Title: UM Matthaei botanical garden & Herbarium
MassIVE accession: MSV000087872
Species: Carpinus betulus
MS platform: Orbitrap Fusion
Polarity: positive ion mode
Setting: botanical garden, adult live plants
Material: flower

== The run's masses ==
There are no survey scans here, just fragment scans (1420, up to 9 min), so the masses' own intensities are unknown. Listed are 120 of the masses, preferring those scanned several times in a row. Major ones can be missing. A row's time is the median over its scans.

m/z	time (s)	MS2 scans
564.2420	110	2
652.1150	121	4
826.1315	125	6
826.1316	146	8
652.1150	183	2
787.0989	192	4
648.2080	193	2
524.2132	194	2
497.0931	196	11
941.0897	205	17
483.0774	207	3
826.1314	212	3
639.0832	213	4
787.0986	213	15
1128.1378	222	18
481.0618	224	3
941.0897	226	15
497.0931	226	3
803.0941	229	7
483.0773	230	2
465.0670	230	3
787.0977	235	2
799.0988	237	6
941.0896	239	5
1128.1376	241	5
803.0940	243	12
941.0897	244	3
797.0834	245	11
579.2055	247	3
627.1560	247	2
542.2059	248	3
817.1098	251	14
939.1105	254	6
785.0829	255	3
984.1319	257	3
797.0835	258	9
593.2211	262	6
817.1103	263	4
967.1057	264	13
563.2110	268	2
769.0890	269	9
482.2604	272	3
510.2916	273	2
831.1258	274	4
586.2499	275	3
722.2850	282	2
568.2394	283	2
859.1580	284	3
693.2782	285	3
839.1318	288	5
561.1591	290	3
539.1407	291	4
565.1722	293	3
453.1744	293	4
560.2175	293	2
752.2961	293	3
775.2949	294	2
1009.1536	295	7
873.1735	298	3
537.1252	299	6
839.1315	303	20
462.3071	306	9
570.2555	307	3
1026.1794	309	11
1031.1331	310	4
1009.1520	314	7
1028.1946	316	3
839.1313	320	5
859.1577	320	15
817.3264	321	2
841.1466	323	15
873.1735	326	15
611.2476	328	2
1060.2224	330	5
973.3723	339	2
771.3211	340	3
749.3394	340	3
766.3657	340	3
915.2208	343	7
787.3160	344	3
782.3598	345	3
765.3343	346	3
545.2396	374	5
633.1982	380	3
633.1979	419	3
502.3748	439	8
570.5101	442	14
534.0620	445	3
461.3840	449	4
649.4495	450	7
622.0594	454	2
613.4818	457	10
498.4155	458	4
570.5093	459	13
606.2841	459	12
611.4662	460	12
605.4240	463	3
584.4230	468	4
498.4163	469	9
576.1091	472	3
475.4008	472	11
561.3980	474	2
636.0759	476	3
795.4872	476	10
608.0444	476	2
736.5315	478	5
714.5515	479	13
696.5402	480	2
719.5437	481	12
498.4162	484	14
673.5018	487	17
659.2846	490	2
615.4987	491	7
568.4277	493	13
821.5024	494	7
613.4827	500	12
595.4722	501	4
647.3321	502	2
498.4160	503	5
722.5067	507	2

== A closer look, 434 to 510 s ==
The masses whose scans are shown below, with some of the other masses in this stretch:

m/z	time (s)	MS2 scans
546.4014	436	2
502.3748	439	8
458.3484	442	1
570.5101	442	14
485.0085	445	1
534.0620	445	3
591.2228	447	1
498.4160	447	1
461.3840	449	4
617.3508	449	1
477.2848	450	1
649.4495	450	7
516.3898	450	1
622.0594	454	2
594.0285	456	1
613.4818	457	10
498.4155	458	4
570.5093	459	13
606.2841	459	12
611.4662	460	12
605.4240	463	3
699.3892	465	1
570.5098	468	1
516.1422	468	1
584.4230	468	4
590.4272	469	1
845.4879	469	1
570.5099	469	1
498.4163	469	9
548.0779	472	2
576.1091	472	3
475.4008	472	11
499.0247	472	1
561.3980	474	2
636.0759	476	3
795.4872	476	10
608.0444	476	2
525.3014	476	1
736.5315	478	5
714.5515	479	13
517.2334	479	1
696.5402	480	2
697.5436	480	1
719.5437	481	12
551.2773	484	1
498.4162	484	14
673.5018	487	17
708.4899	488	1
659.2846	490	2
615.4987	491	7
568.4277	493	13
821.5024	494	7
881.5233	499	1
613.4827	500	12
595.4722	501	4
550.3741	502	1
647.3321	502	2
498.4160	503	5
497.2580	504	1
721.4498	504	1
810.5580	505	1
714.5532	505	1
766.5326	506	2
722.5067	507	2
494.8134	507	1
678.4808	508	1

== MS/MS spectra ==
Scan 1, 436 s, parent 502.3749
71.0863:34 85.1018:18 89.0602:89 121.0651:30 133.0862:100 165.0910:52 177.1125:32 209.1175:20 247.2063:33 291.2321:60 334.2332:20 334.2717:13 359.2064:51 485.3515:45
Likely formula C27H48O7 ([M+NH4]+, ion C27H52NO7+). Estimated probability 0.97.
Structure candidates for C27H48O7 [M+NH4]+, most likely first: 0.21 CCCCCCC(C)(C)c1ccc(OCCOCCOCCOCCOCCOCCO)cc1; 0.14 CCCCCCCCCc1ccc(OCCOCCOCCOCCOCCOCCO)cc1; 0.65 other
Assigned peaks: m/z 71.0863 C5H11+; m/z 85.1018 C6H13+; m/z 121.0651 C8H9O+; m/z 165.0910 C10H13O2+; m/z 209.1175 C12H17O3+; m/z 247.2063 C17H27O+; m/z 359.2064 C18H31O7+

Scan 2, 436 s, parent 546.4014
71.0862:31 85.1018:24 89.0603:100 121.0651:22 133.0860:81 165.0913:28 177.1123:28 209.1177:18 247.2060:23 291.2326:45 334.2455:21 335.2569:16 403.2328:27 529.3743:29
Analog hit: Nonoxynol-9 | CCCCCCCCCc1ccc(OCCOCCOCCOCCOCCOCCOCCOCCOCCO)cc1 | [M+NH4]+ | delta -88.0524 | -C4H8O2. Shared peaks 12, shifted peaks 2. Formula C29H52O8, [M+NH4]+. The link is tentative.
Assigned peaks: m/z 71.0862 C5H11+; m/z 85.1018 C6H13+; m/z 121.0651 C8H9O+; m/z 165.0913 C10H13O2+; m/z 209.1177 C12H17O3+; m/z 247.2060 C17H27O+; m/z 291.2326 C19H31O2+; m/z 403.2328 C20H35O8+; m/z 529.3743 C29H53O8+ (NH3 lost)

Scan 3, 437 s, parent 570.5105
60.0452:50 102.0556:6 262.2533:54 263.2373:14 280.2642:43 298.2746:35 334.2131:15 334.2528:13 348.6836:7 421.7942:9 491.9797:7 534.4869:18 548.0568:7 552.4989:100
Likely formula C34H67NO5 ([M+H]+, ion C34H68NO5+). Estimated probability 0.94.
Assigned peaks: m/z 60.0452 C2H6NO+; m/z 102.0556 C4H8NO2+; m/z 262.2533 C18H32N+; m/z 263.2373 C18H31O+; m/z 280.2642 C18H34NO+; m/z 298.2746 C18H36NO2+; m/z 534.4869 C34H64NO3+ (2 H2O lost); m/z 552.4989 C34H66NO4+ (H2O lost)

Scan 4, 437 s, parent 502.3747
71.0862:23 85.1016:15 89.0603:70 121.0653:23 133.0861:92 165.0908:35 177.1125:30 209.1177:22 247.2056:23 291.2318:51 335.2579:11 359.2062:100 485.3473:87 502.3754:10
Likely formula C27H48O7 ([M+NH4]+, ion C27H52NO7+). Estimated probability 0.98. Class: Benzene and substituted derivatives.
Structure candidates for C27H48O7 [M+NH4]+, most likely first: 0.21 CCCCCCC(C)(C)c1ccc(OCCOCCOCCOCCOCCOCCO)cc1; 0.14 CCCCCCCCCc1ccc(OCCOCCOCCOCCOCCOCCO)cc1; 0.65 other
Assigned peaks: m/z 71.0862 C5H11+; m/z 85.1016 C6H13+; m/z 121.0653 C8H9O+; m/z 165.0908 C10H13O2+; m/z 209.1177 C12H17O3+; m/z 247.2056 C17H27O+; m/z 359.2062 C18H31O7+; m/z 485.3473 C27H49O7+ (NH3 lost); m/z 502.3754 C27H52NO7+ (precursor)

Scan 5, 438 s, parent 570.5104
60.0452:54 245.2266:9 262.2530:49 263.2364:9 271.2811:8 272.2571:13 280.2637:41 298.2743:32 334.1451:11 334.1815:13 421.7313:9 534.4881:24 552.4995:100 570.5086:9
Likely formula C34H67NO5 ([M+H]+, ion C34H68NO5+). Estimated probability 0.95.
Assigned peaks: m/z 60.0452 C2H6NO+; m/z 245.2266 C18H29+; m/z 262.2530 C18H32N+; m/z 263.2364 C18H31O+; m/z 280.2637 C18H34NO+; m/z 298.2743 C18H36NO2+; m/z 534.4881 C34H64NO3+ (2 H2O lost); m/z 552.4995 C34H66NO4+ (H2O lost); m/z 570.5086 C34H68NO5+ (precursor)

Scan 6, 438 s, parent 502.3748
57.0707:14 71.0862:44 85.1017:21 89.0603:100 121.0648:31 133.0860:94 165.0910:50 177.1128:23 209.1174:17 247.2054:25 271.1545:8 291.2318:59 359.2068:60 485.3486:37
Likely formula C27H48O7 ([M+NH4]+, ion C27H52NO7+). Estimated probability 0.98.
Structure candidates for C27H48O7 [M+NH4]+, most likely first: 0.21 CCCCCCC(C)(C)c1ccc(OCCOCCOCCOCCOCCOCCO)cc1; 0.14 CCCCCCCCCc1ccc(OCCOCCOCCOCCOCCOCCO)cc1; 0.65 other
Assigned peaks: m/z 57.0707 C4H9+; m/z 71.0862 C5H11+; m/z 85.1017 C6H13+; m/z 121.0648 C8H9O+; m/z 165.0910 C10H13O2+; m/z 209.1174 C12H17O3+; m/z 247.2054 C17H27O+; m/z 271.1545 C14H23O5+; m/z 359.2068 C18H31O7+; m/z 485.3486 C27H49O7+ (NH3 lost)

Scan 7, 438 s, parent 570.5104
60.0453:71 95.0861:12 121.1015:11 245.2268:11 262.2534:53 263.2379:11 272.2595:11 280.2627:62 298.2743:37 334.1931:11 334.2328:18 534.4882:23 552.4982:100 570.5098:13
Likely formula C34H67NO5 ([M+H]+, ion C34H68NO5+). Estimated probability 0.97.
Assigned peaks: m/z 60.0453 C2H6NO+; m/z 95.0861 C7H11+; m/z 121.1015 C9H13+; m/z 245.2268 C18H29+; m/z 262.2534 C18H32N+; m/z 263.2379 C18H31O+; m/z 272.2595 C16H34NO2+; m/z 280.2627 C18H34NO+; m/z 298.2743 C18H36NO2+; m/z 534.4882 C34H64NO3+ (2 H2O lost); m/z 552.4982 C34H66NO4+ (H2O lost); m/z 570.5098 C34H68NO5+ (precursor)

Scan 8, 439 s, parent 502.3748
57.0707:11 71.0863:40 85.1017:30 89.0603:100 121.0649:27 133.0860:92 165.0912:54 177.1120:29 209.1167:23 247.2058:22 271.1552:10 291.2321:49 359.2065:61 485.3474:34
Likely formula C27H48O7 ([M+NH4]+, ion C27H52NO7+). Estimated probability 0.98.
Structure candidates for C27H48O7 [M+NH4]+, most likely first: 0.21 CCCCCCC(C)(C)c1ccc(OCCOCCOCCOCCOCCOCCO)cc1; 0.14 CCCCCCCCCc1ccc(OCCOCCOCCOCCOCCOCCO)cc1; 0.65 other
Assigned peaks: m/z 57.0707 C4H9+; m/z 71.0863 C5H11+; m/z 85.1017 C6H13+; m/z 121.0649 C8H9O+; m/z 165.0912 C10H13O2+; m/z 209.1167 C12H17O3+; m/z 247.2058 C17H27O+; m/z 271.1552 C14H23O5+; m/z 359.2065 C18H31O7+; m/z 485.3474 C27H49O7+ (NH3 lost)

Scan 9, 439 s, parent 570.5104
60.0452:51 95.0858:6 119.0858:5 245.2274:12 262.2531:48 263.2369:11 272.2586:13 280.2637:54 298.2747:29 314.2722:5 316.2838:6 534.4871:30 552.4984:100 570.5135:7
Likely formula C34H67NO5 ([M+H]+, ion C34H68NO5+). Estimated probability 0.97.
Assigned peaks: m/z 60.0452 C2H6NO+; m/z 95.0858 C7H11+; m/z 119.0858 C9H11+; m/z 245.2274 C18H29+; m/z 262.2531 C18H32N+; m/z 263.2369 C18H31O+; m/z 272.2586 C16H34NO2+; m/z 280.2637 C18H34NO+; m/z 298.2747 C18H36NO2+; m/z 316.2838 C18H38NO3+; m/z 534.4871 C34H64NO3+ (2 H2O lost); m/z 552.4984 C34H66NO4+ (H2O lost); m/z 570.5135 C34H68NO5+ (precursor)

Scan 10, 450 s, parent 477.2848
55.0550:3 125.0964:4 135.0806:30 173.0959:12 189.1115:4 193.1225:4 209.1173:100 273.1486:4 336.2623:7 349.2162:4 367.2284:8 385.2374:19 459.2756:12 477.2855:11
Composition C27H41O7+; not identified further. Estimated probability 0.93. Class: Benzene and substituted derivatives.
Assigned peaks: m/z 135.0806 C9H11O+; m/z 173.0959 C12H13O+; m/z 189.1115 C9H17O4+; m/z 193.1225 C12H17O2+; m/z 209.1173 C12H17O3+; m/z 349.2162 C24H29O2+; m/z 367.2284 C24H31O3+; m/z 385.2374 C24H33O4+ (C3H8O3 lost); m/z 459.2756 C27H39O6+ (H2O lost); m/z 477.2855 C27H41O7+ (precursor)

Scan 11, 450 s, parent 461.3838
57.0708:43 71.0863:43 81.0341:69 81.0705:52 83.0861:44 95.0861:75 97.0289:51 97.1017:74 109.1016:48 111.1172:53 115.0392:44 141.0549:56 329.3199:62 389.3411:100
Likely formula C26H52O6 ([M+H]+, ion C26H53O6+). Estimated probability 0.94.
Assigned peaks: m/z 57.0708 C4H9+; m/z 71.0863 C5H11+; m/z 81.0341 C5H5O+; m/z 81.0705 C6H9+; m/z 83.0861 C6H11+; m/z 95.0861 C7H11+; m/z 97.0289 C5H5O2+; m/z 97.1017 C7H13+; m/z 109.1016 C8H13+; m/z 111.1172 C8H15+; m/z 115.0392 C5H7O3+; m/z 141.0549 C7H9O3+; m/z 329.3199 C24H41+; m/z 389.3411 C26H45O2+

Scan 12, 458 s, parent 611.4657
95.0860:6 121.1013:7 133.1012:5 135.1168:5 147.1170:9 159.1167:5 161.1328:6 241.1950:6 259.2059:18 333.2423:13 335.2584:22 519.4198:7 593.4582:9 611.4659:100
Composition C39H63O5+; not identified further. Estimated probability 0.99.
Assigned peaks: m/z 95.0860 C7H11+; m/z 121.1013 C9H13+; m/z 133.1012 C10H13+; m/z 135.1168 C10H15+; m/z 147.1170 C11H15+; m/z 159.1167 C12H15+; m/z 161.1328 C12H17+; m/z 241.1950 C18H25+; m/z 259.2059 C18H27O+; m/z 333.2423 C21H33O3+; m/z 335.2584 C21H35O3+; m/z 519.4198 C36H55O2+ (C3H8O3 lost); m/z 593.4582 C39H61O4+ (H2O lost); m/z 611.4659 C39H63O5+ (precursor)

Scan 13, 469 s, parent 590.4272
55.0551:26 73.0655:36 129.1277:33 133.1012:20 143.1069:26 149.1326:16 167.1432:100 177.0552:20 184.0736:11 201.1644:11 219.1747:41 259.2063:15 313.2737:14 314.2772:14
Tentative formulas, best first: C31H60NO9+ 0.68. Under C31H60NO9+: assigned ions: 313.2737 C19H37O3+, 259.2063 C18H27O+, 219.1747 C15H23O+, 201.1644 C15H21+, 177.0552 C10H9O3+, 167.1432 C11H19O+, 149.1326 C11H17+, 143.1069 C8H15O2+, 133.1012 C10H13+, 129.1277 C8H17O+, 73.0655 C4H9O+, 55.0551 C4H7+. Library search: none.

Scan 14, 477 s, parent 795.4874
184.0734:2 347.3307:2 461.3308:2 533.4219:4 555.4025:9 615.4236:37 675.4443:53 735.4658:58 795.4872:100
Likely formula C41H72O13 ([M+Na]+, ion C41H72NaO13+). Estimated probability 0.85.
Assigned peaks: m/z 533.4219 C33H57O5+; m/z 555.4025 C33H56NaO5+; m/z 615.4236 C35H60NaO7+; m/z 735.4658 C39H68NaO11+ (C2H4O2 lost); m/z 795.4872 C41H72NaO13+ (precursor)

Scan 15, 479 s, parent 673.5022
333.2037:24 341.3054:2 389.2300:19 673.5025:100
Ion formula probably C39H70NaO7+. Estimated probability 0.67.
Assigned peaks: m/z 333.2037 C18H30NaO4+; m/z 341.3054 C21H41O3+; m/z 389.2300 C21H34NaO5+; m/z 673.5025 C39H70NaO7+ (precursor)

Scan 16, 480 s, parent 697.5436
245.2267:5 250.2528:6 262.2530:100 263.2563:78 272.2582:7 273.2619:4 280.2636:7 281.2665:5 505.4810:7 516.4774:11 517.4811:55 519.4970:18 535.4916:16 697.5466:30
Probably HexCer 34:3;O2, C40H73NO8, as [M+H]+. What was isolated is the M+1 isotope of that ion. Estimated probability 0.87.

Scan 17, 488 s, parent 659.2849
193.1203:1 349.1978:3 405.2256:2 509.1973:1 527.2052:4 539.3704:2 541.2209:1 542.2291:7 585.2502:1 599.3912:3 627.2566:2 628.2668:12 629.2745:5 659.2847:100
Likely formula C37H40N4O6 ([M+Na]+, ion C37H40N4NaO6+). This ion alone may not settle the call. Estimated probability 0.80.
Assigned peaks: m/z 193.1203 C10H18NaO2+; m/z 349.1978 C18H30NaO5+; m/z 527.2052 C31H28N4NaO3+; m/z 541.2209 C32H30N4NaO3+; m/z 627.2566 C36H36N4NaO5+ (CH4O lost); m/z 628.2668 C36H37N4NaO5+•; m/z 629.2745 C36H38N4NaO5+ (CH2O lost); m/z 659.2847 C37H40N4NaO6+ (precursor)

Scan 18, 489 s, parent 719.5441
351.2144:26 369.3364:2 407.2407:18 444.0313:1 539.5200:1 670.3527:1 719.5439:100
Likely formula C41H76O8 ([M+Na]+, ion C41H76NaO8+). Estimated probability 0.95. Class: Fatty Acyls.
Assigned peaks: m/z 351.2144 C18H32NaO5+; m/z 369.3364 C23H45O3+; m/z 407.2407 C21H36NaO6+; m/z 719.5439 C41H76NaO8+ (precursor)

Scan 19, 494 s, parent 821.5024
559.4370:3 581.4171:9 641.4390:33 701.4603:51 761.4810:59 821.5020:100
Likely formula C43H74O13 ([M+Na]+, ion C43H74NaO13+). Estimated probability 0.80.
Assigned peaks: m/z 559.4370 C35H59O5+; m/z 581.4171 C35H58NaO5+; m/z 641.4390 C37H62NaO7+; m/z 761.4810 C41H70NaO11+ (C2H4O2 lost); m/z 821.5020 C43H74NaO13+ (precursor)

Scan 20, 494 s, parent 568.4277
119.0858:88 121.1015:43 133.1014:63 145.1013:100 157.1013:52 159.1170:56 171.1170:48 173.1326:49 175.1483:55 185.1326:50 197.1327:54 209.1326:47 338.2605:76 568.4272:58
By mass alone: 173.1326 C13H17+, 171.1170 C13H15+, 159.1170 C12H15+, 157.1013 C12H13+, 145.1013 C11H13+, 133.1014 C10H13+, 121.1015 C9H13+, 119.0858 C9H11+. Tentative formulas, best first: C36H59NO2P+ 0.14. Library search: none.

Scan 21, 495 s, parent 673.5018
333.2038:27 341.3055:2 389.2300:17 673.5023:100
Ion formula probably C39H70NaO7+. Estimated probability 0.67.
Assigned peaks: m/z 333.2038 C18H30NaO4+; m/z 341.3055 C21H41O3+; m/z 389.2300 C21H34NaO5+; m/z 673.5023 C39H70NaO7+ (precursor)

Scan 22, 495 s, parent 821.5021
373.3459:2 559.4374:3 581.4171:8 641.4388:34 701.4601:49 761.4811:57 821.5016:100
Likely formula C43H74O13 ([M+Na]+, ion C43H74NaO13+). Estimated probability 0.80.
Assigned peaks: m/z 559.4374 C35H59O5+; m/z 581.4171 C35H58NaO5+; m/z 641.4388 C37H62NaO7+; m/z 761.4811 C41H70NaO11+ (C2H4O2 lost); m/z 821.5016 C43H74NaO13+ (precursor)

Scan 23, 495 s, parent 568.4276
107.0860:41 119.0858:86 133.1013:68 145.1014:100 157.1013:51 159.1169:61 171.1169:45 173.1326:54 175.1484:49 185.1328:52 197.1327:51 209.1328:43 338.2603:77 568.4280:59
By mass alone: 173.1326 C13H17+, 171.1169 C13H15+, 159.1169 C12H15+, 157.1013 C12H13+, 145.1014 C11H13+, 133.1013 C10H13+, 119.0858 C9H11+, 107.0860 C8H11+. Tentative formulas, best first: C36H59NO2P+ 0.14. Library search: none.

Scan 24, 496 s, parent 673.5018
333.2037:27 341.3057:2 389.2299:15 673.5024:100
Ion formula probably C39H70NaO7+. Estimated probability 0.67.
Assigned peaks: m/z 333.2037 C18H30NaO4+; m/z 341.3057 C21H41O3+; m/z 389.2299 C21H34NaO5+; m/z 673.5024 C39H70NaO7+ (precursor)

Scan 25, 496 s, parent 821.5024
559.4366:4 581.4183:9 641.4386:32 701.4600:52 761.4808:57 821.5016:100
Likely formula C43H74O13 ([M+Na]+, ion C43H74NaO13+). Estimated probability 0.80.
Assigned peaks: m/z 581.4183 C35H58NaO5+; m/z 641.4386 C37H62NaO7+; m/z 761.4808 C41H70NaO11+ (C2H4O2 lost); m/z 821.5016 C43H74NaO13+ (precursor)

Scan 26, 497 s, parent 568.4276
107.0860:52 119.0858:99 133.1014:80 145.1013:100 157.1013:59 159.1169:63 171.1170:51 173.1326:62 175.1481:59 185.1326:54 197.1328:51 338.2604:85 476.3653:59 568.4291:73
By mass alone: 173.1326 C13H17+, 171.1170 C13H15+, 159.1169 C12H15+, 157.1013 C12H13+, 145.1013 C11H13+, 133.1014 C10H13+, 119.0858 C9H11+, 107.0860 C8H11+. Tentative formulas, best first: C36H59NO2P+ 0.14. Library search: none.

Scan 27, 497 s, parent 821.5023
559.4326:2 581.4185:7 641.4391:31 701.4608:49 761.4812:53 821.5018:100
Likely formula C43H74O13 ([M+Na]+, ion C43H74NaO13+). Estimated probability 0.80.
Assigned peaks: m/z 559.4326 C33H60NaO5+; m/z 581.4185 C35H58NaO5+; m/z 641.4391 C37H62NaO7+; m/z 761.4812 C41H70NaO11+ (C2H4O2 lost); m/z 821.5018 C43H74NaO13+ (precursor)

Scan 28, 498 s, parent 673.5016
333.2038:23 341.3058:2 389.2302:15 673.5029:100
Ion formula probably C39H70NaO7+. Estimated probability 0.67.
Assigned peaks: m/z 333.2038 C18H30NaO4+; m/z 341.3058 C21H41O3+; m/z 389.2302 C21H34NaO5+; m/z 673.5029 C39H70NaO7+ (precursor)

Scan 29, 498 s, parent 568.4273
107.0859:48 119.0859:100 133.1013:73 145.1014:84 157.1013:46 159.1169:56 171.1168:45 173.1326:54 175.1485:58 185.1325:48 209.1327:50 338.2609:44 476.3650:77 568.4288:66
By mass alone: 173.1326 C13H17+, 171.1168 C13H15+, 159.1169 C12H15+, 157.1013 C12H13+, 145.1014 C11H13+, 133.1013 C10H13+, 119.0859 C9H11+, 107.0859 C8H11+. Tentative formulas, best first: C36H59NO2P+ 0.14. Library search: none.

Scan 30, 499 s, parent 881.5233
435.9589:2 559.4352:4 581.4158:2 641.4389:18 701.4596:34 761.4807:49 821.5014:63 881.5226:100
Ion formula probably C45H78NaO15+. Estimated probability 0.63.
Assigned peaks: m/z 641.4389 C37H62NaO7+; m/z 701.4596 C39H66NaO9+; m/z 821.5014 C43H74NaO13+ (C2H4O2 lost); m/z 881.5226 C45H78NaO15+ (precursor)

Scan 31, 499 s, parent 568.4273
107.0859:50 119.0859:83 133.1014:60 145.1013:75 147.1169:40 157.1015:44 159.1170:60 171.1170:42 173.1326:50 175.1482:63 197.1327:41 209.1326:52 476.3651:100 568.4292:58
By mass alone: 173.1326 C13H17+, 171.1170 C13H15+, 159.1170 C12H15+, 157.1015 C12H13+, 147.1169 C11H15+, 145.1013 C11H13+, 133.1014 C10H13+, 119.0859 C9H11+, 107.0859 C8H11+. Tentative formulas, best first: C36H59NO2P+ 0.14. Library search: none.

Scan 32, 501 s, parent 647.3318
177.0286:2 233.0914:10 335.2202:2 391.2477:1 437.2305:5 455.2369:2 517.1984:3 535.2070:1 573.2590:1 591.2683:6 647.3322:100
Ion formula probably C33H53NaO9P+. This ion alone may not settle the call. Estimated probability 0.70.
Assigned peaks: m/z 177.0286 C4H11NaO4P+; m/z 233.0914 C8H19NaO4P+; m/z 335.2202 C18H32NaO4+; m/z 455.2369 C18H41NaO9P+; m/z 517.1984 C25H35NaO8P+; m/z 535.2070 C25H37NaO9P+; m/z 573.2590 C29H43NaO8P+ (C4H10O lost); m/z 591.2683 C29H45NaO9P+ (C4H8 lost); m/z 647.3322 C33H53NaO9P+ (precursor)

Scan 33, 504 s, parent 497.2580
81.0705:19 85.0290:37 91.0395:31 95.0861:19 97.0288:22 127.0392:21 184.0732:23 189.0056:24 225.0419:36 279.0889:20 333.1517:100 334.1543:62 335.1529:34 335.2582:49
By mass alone: 127.0392 C6H7O3+, 97.0288 C5H5O2+, 95.0861 C7H11+, 91.0395 C3H7O3+, 85.0290 C4H5O2+, 81.0705 C6H9+. Formula: undetermined. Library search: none.

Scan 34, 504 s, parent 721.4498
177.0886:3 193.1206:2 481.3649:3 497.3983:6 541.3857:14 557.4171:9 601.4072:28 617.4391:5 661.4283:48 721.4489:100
Losses from the precursor: C2H4O2 to 661.4283, C6H12O6 to 541.3857. Tentative formulas, best first: C38H66NaO11+ 0.34. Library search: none.

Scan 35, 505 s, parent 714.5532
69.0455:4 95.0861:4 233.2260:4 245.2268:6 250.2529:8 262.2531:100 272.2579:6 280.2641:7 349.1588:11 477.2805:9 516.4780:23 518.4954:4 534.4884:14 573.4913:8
A weak lead: HexCer 34:2;O3, C40H75NO9, [M+H]+. Estimated probability 0.62.
Assigned peaks: m/z 245.2268 C18H29+; m/z 250.2529 C17H32N+; m/z 262.2531 C18H32N+; m/z 272.2579 C16H34NO2+; m/z 280.2641 C18H34NO+; m/z 516.4780 C34H62NO2+; m/z 518.4954 C34H64NO2+; m/z 534.4884 C34H64NO3+; m/z 573.4913 C37H65O4+

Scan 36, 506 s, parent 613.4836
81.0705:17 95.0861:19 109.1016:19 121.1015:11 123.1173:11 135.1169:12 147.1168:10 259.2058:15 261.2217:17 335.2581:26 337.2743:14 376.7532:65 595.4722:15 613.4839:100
Ion formula probably C39H65O5+. Estimated probability 0.87.
Assigned peaks: m/z 81.0705 C6H9+; m/z 95.0861 C7H11+; m/z 109.1016 C8H13+; m/z 121.1015 C9H13+; m/z 123.1173 C9H15+; m/z 135.1169 C10H15+; m/z 147.1168 C11H15+; m/z 259.2058 C18H27O+; m/z 261.2217 C18H29O+; m/z 335.2581 C21H35O3+; m/z 337.2743 C21H37O3+; m/z 595.4722 C39H63O4+ (H2O lost); m/z 613.4839 C39H65O5+ (precursor)

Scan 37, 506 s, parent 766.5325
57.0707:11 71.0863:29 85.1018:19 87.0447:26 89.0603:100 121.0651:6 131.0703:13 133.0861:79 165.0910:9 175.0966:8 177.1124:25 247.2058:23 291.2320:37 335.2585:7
[M+NH4]+ of C39H72O13; a weak lead is CCCCCCCCCc1ccc(OCCOCCOCCOCCOCCOCCOCCOCCOCCOCCOCCOCCO)cc1 or something close to it. Estimated probability 0.52.
Structure candidates for C39H72O13 [M+NH4]+, most likely first: 0.33 CCCCCCCCCc1ccc(OCCOCCOCCOCCOCCOCCOCCOCCOCCOCCOCCOCCO)cc1; 0.04 CCCCCCC(C)(C)c1ccc(OCCOCCOCCOCCOCCOCCOCCOCCOCCOCCOCCOCCO)cc1; 0.63 other
Assigned peaks: m/z 57.0707 C4H9+; m/z 71.0863 C5H11+; m/z 85.1018 C6H13+; m/z 87.0447 C4H7O2+; m/z 89.0603 C4H9O2+; m/z 121.0651 C8H9O+; m/z 131.0703 C6H11O3+; m/z 133.0861 C6H13O3+; m/z 165.0910 C10H13O2+; m/z 175.0966 C8H15O4+; m/z 177.1124 C8H17O4+; m/z 247.2058 C17H27O+; m/z 291.2320 C19H31O2+; m/z 335.2585 C21H35O3+

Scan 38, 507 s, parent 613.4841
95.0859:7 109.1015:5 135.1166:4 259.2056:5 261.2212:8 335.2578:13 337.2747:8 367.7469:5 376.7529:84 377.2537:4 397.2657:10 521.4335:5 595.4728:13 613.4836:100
Ion formula probably C39H65O5+.

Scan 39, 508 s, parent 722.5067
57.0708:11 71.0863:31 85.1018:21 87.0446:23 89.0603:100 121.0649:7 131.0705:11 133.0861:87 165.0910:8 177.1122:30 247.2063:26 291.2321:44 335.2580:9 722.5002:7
[M+NH4]+ of C37H68O12; a weak lead is CCCCCCCCCc1ccc(OCCOCCOCCOCCOCCOCCOCCOCCOCCOCCOCCO)cc1 or something close to it. Estimated probability 0.53.
Structure candidates for C37H68O12 [M+NH4]+, most likely first: 0.37 CCCCCCCCCc1ccc(OCCOCCOCCOCCOCCOCCOCCOCCOCCOCCOCCO)cc1; 0.11 CCCCCCC(C)(C)c1ccc(OCCOCCOCCOCCOCCOCCOCCOCCOCCOCCOCCO)cc1; 0.06 CCC(C)CCC(CC)c1ccc(OCCOCCOCCOCCOCCOCCOCCOCCOCCOCCOCCO)cc1; 0.46 other
Assigned peaks: m/z 57.0708 C4H9+; m/z 71.0863 C5H11+; m/z 85.1018 C6H13+; m/z 87.0446 C4H7O2+; m/z 89.0603 C4H9O2+; m/z 121.0649 C8H9O+; m/z 131.0705 C6H11O3+; m/z 133.0861 C6H13O3+; m/z 165.0910 C10H13O2+; m/z 177.1122 C8H17O4+; m/z 247.2063 C17H27O+; m/z 291.2321 C19H31O2+; m/z 335.2580 C21H35O3+; m/z 722.5002 C37H72NO12+ (precursor)

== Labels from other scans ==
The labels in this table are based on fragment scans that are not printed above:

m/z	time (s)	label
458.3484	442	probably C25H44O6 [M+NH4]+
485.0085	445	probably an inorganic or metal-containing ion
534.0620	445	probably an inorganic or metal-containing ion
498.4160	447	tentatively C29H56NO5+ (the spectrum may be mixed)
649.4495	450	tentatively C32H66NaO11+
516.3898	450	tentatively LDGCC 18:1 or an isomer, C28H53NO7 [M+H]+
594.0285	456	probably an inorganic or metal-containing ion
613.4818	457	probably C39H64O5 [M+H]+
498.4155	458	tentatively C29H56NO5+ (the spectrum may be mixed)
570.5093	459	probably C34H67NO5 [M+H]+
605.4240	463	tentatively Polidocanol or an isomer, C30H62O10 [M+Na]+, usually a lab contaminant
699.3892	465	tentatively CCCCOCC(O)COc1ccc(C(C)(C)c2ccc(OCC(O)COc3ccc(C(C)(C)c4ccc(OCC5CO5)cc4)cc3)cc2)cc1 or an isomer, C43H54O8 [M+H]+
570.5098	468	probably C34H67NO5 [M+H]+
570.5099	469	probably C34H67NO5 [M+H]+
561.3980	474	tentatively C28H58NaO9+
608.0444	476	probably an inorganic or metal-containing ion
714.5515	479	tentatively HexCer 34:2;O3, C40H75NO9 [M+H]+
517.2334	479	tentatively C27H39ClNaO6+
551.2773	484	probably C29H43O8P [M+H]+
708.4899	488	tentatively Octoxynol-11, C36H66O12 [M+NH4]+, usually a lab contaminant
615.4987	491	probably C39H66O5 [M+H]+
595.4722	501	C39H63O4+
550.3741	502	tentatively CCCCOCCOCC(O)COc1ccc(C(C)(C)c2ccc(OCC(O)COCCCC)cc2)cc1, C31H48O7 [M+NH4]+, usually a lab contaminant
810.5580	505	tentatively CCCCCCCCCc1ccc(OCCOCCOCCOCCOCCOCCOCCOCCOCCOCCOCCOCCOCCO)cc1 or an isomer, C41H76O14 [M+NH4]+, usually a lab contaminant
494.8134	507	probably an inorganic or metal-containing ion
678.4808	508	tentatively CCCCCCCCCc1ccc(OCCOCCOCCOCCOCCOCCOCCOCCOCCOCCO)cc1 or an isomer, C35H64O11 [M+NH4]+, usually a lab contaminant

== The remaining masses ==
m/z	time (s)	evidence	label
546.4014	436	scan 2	probably C29H52O8 [M+NH4]+
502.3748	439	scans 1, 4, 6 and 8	probably C27H48O7 [M+NH4]+
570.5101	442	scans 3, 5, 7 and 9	probably C34H67NO5 [M+H]+
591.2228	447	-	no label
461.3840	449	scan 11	probably C26H52O6 [M+H]+
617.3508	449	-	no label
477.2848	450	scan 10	C27H41O7+
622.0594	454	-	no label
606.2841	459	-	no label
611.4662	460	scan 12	C39H63O5+
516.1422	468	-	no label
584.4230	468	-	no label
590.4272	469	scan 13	no label
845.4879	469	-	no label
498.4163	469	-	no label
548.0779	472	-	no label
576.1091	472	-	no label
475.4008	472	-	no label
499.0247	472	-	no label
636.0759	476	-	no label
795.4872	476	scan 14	probably C41H72O13 [M+Na]+
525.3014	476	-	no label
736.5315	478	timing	probably [M+Na]+ of the molecule that gives 714.5515 (tentatively HexCer 34:2;O3)
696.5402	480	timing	probably [M+H-H2O]+ of the molecule that gives 714.5515 (tentatively HexCer 34:2;O3)
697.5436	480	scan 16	perhaps an isotope peak of C40H74NO8+
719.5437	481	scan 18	probably C41H76O8 [M+Na]+
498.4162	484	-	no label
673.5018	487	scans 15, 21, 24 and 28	tentatively C39H70NaO7+
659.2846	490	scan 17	probably C37H40N4O6 [M+Na]+
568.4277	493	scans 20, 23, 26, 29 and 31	no label
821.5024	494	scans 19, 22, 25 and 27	probably C43H74O13 [M+Na]+
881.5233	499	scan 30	tentatively C45H78NaO15+
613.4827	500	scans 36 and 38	tentatively C39H65O5+
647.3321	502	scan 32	tentatively C33H53NaO9P+
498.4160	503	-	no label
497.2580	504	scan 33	no label
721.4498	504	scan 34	no label
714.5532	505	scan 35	tentatively HexCer 34:2;O3, C40H75NO9 [M+H]+
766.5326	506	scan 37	tentatively CCCCCCCCCc1ccc(OCCOCCOCCOCCOCCOCCOCCOCCOCCOCCOCCOCCO)cc1 or an isomer, C39H72O13 [M+NH4]+, usually a lab contaminant
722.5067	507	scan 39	tentatively CCCCCCCCCc1ccc(OCCOCCOCCOCCOCCOCCOCCOCCOCCOCCOCCO)cc1 or an isomer, C37H68O12 [M+NH4]+, usually a lab contaminant

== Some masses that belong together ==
- At 479 s, 3 masses probably come from one molecule, tentatively HexCer 34:2;O3 (C40H75NO9): 714.5515 [M+H]+, 736.5315 [M+Na]+ and 696.5402 [M+H-H2O]+.